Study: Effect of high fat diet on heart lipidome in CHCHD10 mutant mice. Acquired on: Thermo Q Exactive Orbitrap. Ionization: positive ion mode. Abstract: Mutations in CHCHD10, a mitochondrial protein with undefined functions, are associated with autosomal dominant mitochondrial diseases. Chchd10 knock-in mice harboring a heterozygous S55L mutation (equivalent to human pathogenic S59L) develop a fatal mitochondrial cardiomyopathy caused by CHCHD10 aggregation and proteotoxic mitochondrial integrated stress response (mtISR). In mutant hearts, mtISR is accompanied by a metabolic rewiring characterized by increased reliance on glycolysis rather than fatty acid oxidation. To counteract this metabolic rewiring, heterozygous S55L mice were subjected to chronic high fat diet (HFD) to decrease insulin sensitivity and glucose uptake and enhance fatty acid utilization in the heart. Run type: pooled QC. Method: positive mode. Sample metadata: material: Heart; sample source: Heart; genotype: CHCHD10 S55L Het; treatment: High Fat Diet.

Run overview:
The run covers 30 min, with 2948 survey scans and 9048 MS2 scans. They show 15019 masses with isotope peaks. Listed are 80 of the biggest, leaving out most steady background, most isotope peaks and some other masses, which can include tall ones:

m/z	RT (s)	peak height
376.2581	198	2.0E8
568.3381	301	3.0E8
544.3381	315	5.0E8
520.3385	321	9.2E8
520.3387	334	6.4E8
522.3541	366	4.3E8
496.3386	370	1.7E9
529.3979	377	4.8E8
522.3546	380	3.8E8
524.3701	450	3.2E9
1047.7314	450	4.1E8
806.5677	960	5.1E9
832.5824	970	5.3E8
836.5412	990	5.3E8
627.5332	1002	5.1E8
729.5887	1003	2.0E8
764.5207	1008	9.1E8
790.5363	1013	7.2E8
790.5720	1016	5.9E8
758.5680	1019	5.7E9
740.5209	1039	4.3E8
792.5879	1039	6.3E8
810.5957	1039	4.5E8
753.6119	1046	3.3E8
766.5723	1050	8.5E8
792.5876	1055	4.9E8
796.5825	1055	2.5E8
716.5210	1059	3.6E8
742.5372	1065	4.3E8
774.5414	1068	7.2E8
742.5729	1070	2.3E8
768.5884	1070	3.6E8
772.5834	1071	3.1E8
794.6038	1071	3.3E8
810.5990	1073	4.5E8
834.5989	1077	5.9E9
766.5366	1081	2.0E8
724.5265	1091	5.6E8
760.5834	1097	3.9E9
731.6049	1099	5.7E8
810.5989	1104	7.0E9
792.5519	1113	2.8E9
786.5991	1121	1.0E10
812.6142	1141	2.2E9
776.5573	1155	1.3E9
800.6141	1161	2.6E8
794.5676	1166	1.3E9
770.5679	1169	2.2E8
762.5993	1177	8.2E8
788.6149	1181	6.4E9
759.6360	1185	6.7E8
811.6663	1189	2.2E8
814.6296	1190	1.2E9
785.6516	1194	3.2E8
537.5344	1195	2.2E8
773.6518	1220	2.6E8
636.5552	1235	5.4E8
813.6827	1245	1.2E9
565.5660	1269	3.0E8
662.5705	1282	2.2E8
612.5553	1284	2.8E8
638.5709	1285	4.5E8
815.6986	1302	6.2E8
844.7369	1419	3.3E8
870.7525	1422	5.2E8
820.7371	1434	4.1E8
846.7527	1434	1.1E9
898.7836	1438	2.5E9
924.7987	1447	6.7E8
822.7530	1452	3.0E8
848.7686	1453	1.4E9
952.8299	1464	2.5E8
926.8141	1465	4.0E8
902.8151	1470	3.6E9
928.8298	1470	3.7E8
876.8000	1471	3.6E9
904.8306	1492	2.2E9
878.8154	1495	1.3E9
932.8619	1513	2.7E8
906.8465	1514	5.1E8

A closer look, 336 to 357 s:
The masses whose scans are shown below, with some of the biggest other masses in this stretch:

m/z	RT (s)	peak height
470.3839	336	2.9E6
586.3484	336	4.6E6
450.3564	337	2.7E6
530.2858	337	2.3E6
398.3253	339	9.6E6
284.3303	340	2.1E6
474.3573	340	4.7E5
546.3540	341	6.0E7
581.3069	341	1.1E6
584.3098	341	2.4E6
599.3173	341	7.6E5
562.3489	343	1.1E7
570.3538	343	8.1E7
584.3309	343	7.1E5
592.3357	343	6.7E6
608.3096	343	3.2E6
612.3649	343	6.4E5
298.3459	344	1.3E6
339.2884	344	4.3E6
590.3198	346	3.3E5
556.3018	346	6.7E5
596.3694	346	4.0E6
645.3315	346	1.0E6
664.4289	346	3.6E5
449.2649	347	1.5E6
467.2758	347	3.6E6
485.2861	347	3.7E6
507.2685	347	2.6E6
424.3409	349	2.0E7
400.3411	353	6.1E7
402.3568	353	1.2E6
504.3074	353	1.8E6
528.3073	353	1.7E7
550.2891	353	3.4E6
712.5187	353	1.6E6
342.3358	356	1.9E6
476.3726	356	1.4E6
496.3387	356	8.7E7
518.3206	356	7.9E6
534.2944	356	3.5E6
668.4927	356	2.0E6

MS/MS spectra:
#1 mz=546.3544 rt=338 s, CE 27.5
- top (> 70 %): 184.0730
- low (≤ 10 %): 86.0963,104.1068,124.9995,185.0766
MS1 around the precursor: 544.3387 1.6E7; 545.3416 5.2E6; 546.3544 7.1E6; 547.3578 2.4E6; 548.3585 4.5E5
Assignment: LPC 20:3, C28H52NO7P, [M+H]+; lysophosphatidylcholine by its class-specific fragments.

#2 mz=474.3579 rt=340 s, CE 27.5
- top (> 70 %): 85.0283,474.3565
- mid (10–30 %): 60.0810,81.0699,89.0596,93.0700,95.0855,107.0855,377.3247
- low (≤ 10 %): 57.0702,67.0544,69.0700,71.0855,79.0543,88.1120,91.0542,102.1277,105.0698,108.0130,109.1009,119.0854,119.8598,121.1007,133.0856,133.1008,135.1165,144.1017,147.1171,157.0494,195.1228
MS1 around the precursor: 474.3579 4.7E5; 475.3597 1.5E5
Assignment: The ion is C29H48NO4+.
Peak assignments:
  57.0702: C4H9+
  60.0810: C3H10N+
  67.0544: C5H7+
  69.0700: C5H9+
  79.0543: C6H7+
  81.0699: C6H9+
  85.0283: C4H5O2+
  88.1120: C5H14N+
  91.0542: C7H7+
  93.0700: C7H9+
  95.0855: C7H11+
  102.1277: C6H16N+
  105.0698: C8H9+
  107.0855: C8H11+
  109.1009: C8H13+
  119.0854: C9H11+
  121.1007: C9H13+
  133.1008: C10H13+
  135.1165: C10H15+
  147.1171: C11H15+
  157.0494: C7H9O4+
  474.3565: precursor

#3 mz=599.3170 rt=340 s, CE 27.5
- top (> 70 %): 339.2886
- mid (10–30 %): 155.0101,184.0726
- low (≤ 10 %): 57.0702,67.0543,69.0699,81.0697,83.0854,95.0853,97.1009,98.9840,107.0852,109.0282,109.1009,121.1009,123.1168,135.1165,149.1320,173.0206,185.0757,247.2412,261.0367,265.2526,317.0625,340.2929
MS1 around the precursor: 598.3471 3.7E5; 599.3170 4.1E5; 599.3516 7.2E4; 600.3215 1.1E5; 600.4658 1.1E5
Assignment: Likely formula C27H51O12P ([M+H]+, ion C27H52O12P+). Likely class: Glycerophospholipids.
Peak assignments:
  81.0697: C6H9+
  83.0854: C6H11+
  95.0853: C7H11+
  135.1165: C10H15+
  155.0101: C3H8O5P+
  265.2526: C18H33O+
  339.2886: C21H39O3+

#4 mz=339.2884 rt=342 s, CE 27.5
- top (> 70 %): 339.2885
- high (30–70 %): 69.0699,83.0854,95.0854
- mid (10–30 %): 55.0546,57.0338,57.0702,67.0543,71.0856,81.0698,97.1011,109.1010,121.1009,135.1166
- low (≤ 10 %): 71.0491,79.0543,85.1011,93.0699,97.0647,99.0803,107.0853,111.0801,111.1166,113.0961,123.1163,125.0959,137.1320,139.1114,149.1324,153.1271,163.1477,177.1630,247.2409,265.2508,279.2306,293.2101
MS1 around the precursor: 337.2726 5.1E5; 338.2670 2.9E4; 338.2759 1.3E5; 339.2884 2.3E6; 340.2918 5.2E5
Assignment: The ion is C21H39O3+. Likely class: Glycerolipids. Possibly formed in the source.
Peak assignments:
  55.0546: C4H7+
  57.0338: C3H5O+
  57.0702: C4H9+
  67.0543: C5H7+
  69.0699: C5H9+
  71.0856: C5H11+
  79.0543: C6H7+
  81.0698: C6H9+
  83.0854: C6H11+
  85.1011: C6H13+
  93.0699: C7H9+
  95.0854: C7H11+
  97.0647: C6H9O+
  97.1011: C7H13+
  99.0803: C6H11O+
  107.0853: C8H11+
  109.1010: C8H13+
  111.0801: C7H11O+
  111.1166: C8H15+
  113.0961: C7H13O+
  121.1009: C9H13+
  123.1163: C9H15+
  125.0959: C8H13O+
  135.1166: C10H15+
  139.1114: C9H15O+
  149.1324: C11H17+
  153.1271: C10H17O+
  163.1477: C12H19+
  177.1630: C13H21+
  247.2409: C18H31+
  339.2885: precursor

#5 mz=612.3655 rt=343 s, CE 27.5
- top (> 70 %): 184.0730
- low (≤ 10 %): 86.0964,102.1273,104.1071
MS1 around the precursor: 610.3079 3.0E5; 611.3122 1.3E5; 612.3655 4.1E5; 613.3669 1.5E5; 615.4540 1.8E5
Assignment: Probably PC 24:5, C32H54NO8P, as [M+H]+.
Peak assignments:
  102.1273: C6H16N+

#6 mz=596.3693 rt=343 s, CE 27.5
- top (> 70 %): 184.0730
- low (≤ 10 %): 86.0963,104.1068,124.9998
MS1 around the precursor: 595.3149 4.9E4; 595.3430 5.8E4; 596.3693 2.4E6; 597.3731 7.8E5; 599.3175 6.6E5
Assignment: [M+H]+ of LPC 24:6, C32H54NO7P.
Peak assignments:
  86.0963: C5H12N+

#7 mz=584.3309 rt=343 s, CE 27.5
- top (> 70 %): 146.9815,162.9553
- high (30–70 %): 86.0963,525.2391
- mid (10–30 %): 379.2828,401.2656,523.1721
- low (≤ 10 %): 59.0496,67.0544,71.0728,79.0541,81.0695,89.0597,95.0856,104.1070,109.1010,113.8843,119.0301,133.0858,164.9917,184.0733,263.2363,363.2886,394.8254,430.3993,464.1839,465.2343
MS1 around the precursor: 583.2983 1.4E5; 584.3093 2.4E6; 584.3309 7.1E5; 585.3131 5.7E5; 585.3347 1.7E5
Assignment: Likely formula C28H52NO8P ([M+Na]+, ion C28H52NNaO8P+). Likely class: Glycerophospholipids.
Peak assignments:
  86.0963: C5H12N+
  146.9815: C2H5NaO4P+
  363.2886: C23H39O3+
  379.2828: C23H39O4+

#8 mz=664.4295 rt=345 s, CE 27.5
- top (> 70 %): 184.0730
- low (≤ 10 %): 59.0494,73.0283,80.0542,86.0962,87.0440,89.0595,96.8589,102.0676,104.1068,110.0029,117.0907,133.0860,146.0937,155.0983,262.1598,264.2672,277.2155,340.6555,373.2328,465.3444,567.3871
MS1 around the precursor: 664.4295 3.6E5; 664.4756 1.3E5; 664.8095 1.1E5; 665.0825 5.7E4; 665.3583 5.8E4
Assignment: The ion is best explained as C37H63NO7P+.
Peak assignments:
  59.0494: C3H7O+

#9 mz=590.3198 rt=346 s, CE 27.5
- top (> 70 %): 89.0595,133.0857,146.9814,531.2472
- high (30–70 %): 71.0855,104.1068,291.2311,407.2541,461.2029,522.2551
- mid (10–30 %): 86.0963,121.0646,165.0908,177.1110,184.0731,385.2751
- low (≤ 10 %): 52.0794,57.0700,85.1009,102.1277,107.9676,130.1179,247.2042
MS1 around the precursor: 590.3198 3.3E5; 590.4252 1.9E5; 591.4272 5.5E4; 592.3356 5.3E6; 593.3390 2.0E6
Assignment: Probably LPC 22:6, C30H50NO7P, as [M+Na]+. Another ion of the same compound would help confirm this.
Peak assignments:
  57.0700: C4H9+
  71.0855: C5H11+
  85.1009: C6H13+
  86.0963: C5H12N+
  102.1277: C6H16N+
  104.1068: C5H14NO+
  121.0646: C8H9O+
  146.9814: C2H5NaO4P+
  165.0908: C10H13O2+
  291.2311: C19H31O2+
  385.2751: C28H35N+•
  531.2472: C27H41NaO7P+

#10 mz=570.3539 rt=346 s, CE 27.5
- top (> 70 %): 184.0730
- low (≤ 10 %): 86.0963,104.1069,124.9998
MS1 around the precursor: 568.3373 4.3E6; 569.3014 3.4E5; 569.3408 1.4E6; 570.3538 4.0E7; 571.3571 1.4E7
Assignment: The ion is C30H53NO7P+. Likely class: Glycerophospholipids.

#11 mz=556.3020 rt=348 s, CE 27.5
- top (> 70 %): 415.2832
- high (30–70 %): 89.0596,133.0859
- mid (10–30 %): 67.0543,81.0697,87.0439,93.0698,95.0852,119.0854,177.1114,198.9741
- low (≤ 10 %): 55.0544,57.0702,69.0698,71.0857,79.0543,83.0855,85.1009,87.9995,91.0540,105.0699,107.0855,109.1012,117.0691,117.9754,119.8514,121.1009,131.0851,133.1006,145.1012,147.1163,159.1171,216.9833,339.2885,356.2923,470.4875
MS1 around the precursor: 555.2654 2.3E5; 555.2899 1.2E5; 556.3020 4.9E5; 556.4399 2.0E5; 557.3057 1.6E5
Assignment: Tentative composition C28H47NO8P+. Likely class: Glycerophospholipids.
Peak assignments:
  57.0702: C4H9+
  67.0543: C5H7+
  79.0543: C6H7+
  81.0697: C6H9+
  85.1009: C6H13+
  87.0439: C4H7O2+
  91.0540: C7H7+
  93.0698: C7H9+
  95.0852: C7H11+
  105.0699: C8H9+
  107.0855: C8H11+
  119.0854: C9H11+
  121.1009: C9H13+
  131.0851: C10H11+
  133.1006: C10H13+
  339.2885: C21H39O3+
  415.2832: C26H39O4+

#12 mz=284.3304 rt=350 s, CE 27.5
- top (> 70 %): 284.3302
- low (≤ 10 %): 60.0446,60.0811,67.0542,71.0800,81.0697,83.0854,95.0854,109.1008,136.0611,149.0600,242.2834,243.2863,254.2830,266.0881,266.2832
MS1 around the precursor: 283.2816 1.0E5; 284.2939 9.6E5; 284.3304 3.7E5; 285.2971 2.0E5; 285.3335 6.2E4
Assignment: Tentative composition C19H42N+. A better scan would help confirm this. The spectrum may be mixed.

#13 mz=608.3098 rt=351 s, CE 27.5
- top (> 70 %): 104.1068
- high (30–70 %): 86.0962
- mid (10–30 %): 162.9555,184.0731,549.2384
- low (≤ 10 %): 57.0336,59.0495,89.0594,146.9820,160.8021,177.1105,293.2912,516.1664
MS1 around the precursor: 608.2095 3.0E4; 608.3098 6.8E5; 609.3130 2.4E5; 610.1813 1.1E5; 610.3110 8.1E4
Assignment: Comes out with scan 10, and together they fit one molecule, C30H52NO7P, as [M+H]+ there and [M+K]+ here. Tentatively the lipid LPC 22:5 (C30H52NO7P, [M+K]+).
Peak assignments:
  86.0962: C5H12N+
  104.1068: C5H14NO+
  162.9555: C2H5KO4P+
  549.2384: C27H43KO7P+

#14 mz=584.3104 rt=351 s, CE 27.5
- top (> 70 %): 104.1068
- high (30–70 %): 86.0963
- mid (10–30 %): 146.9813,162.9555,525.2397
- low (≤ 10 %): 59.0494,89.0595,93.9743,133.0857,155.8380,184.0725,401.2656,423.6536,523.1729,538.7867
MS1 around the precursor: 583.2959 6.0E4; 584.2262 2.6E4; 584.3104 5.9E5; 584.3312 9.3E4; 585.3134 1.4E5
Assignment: This mass peaks at the same time as that of scan 1, and the two masses fit one molecule, C28H52NO7P, as [M+H]+ there and [M+K]+ here. Tentatively the lipid LPC 20:3 (C28H52NO7P, [M+K]+). Another ion of the same compound would help confirm this.
Peak assignments:
  86.0963: C5H12N+
  104.1068: C5H14NO+
  162.9555: C2H5KO4P+

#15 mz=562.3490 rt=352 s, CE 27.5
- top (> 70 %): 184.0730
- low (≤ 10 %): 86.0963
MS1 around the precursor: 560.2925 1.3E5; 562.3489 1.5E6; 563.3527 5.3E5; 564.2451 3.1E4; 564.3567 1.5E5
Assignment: Comes out with scan 7, and together they fit one molecule, C28H52NO8P, as [M+Na]+ there and [M+H]+ here. Probably PC 20:2, C28H52NO8P, as [M+H]+.

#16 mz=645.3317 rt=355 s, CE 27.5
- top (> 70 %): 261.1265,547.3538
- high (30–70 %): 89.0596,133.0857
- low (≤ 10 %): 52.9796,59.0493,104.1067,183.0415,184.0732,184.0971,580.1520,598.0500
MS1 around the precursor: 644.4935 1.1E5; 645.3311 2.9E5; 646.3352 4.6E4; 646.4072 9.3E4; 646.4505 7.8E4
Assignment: Tentatively CCCCCC=CCC=CCC=CCC=CCCCC(=O)SCCNC(=O)CCNC(=O)C(O)C(C)(C)COP(=O)(O)O or a related isomer (C31H53N2O8PS, [M+H]+). Likely class: Carboxylic acids and derivatives.
Peak assignments:
  59.0493: C3H7O+
  104.1067: C5H14NO+
  183.0415: C5H12O5P+
  184.0971: C9H14NO3+
  547.3538: C31H51N2O4S+

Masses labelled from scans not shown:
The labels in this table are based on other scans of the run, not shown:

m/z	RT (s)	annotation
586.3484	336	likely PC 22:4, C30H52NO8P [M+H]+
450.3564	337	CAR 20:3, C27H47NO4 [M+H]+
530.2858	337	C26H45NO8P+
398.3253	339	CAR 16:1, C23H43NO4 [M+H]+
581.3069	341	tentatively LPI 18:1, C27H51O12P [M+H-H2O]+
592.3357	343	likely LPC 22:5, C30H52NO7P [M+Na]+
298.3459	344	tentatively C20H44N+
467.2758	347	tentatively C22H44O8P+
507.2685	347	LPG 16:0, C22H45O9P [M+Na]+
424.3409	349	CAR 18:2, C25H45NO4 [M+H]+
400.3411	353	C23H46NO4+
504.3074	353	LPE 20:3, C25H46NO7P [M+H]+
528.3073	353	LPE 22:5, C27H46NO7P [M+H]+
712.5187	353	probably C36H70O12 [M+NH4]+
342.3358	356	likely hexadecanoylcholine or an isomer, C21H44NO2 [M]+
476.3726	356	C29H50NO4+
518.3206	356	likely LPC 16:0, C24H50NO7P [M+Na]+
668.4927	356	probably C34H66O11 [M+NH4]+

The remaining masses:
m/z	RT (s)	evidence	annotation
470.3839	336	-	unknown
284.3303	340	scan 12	tentatively C19H42N+ (the spectrum may be mixed)
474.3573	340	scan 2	C29H48NO4+
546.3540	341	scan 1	LPC 20:3, C28H52NO7P [M+H]+
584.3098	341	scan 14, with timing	probably [M+K]+ of the molecule that gives 546.3540 (LPC 20:3)
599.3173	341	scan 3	probably C27H51O12P [M+H]+
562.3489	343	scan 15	likely PC 20:2, C28H52NO8P [M+H]+
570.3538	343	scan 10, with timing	probably [M+H]+ of the molecule that gives 592.3357 (likely LPC 22:5)
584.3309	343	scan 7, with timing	probably [M+Na]+ of the molecule that gives 562.3489 (likely PC 20:2)
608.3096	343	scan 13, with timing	probably [M+K]+ of the molecule that gives 592.3357 (likely LPC 22:5)
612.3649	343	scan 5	likely PC 24:5, C32H54NO8P [M+H]+
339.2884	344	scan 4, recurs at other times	C21H39O3+ (perhaps background, or a peak's tail)
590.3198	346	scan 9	likely LPC 22:6, C30H50NO7P [M+Na]+
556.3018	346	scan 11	tentatively C28H47NO8P+
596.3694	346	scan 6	LPC 24:6, C32H54NO7P [M+H]+
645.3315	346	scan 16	tentatively CCCCCC=CCC=CCC=CCC=CCCCC(=O)SCCNC(=O)CCNC(=O)C(O)C(C)(C)COP(=O)(O)O or an isomer, C31H53N2O8PS [M+H]+
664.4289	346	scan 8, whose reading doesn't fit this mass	unknown
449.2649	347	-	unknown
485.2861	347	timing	probably [M+H]+ of the molecule that gives 507.2685 (LPG 16:0)
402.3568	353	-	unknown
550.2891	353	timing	probably [M+Na]+ of the molecule that gives 528.3073 (LPE 22:5)
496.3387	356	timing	probably [M+H]+ of the molecule that gives 518.3206 (likely LPC 16:0)
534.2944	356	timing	probably [M+K]+ of the molecule that gives 518.3206 (likely LPC 16:0)

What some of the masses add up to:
- At 341 s, 2 masses probably come from one molecule, LPC 20:3 (C28H52NO7P): 546.3540 [M+H]+ and 584.3098 [M+K]+.
- At 343 s, 2 masses probably come from one molecule, likely PC 20:2 (C28H52NO8P): 562.3489 [M+H]+ and 584.3309 [M+Na]+.
- At 343 s, 3 masses probably come from one molecule, likely LPC 22:5 (C30H52NO7P): 592.3357 [M+Na]+, 570.3538 [M+H]+ and 608.3096 [M+K]+.
- At 347 s, 2 masses probably come from one molecule, LPG 16:0 (C22H45O9P): 507.2685 [M+Na]+ and 485.2861 [M+H]+.
- At 353 s, 2 masses probably come from one molecule, LPE 22:5 (C27H46NO7P): 528.3073 [M+H]+ and 550.2891 [M+Na]+.
- At 356 s, 3 masses probably come from one molecule, likely LPC 16:0 (C24H50NO7P): 518.3206 [M+Na]+, 496.3387 [M+H]+ and 534.2944 [M+K]+.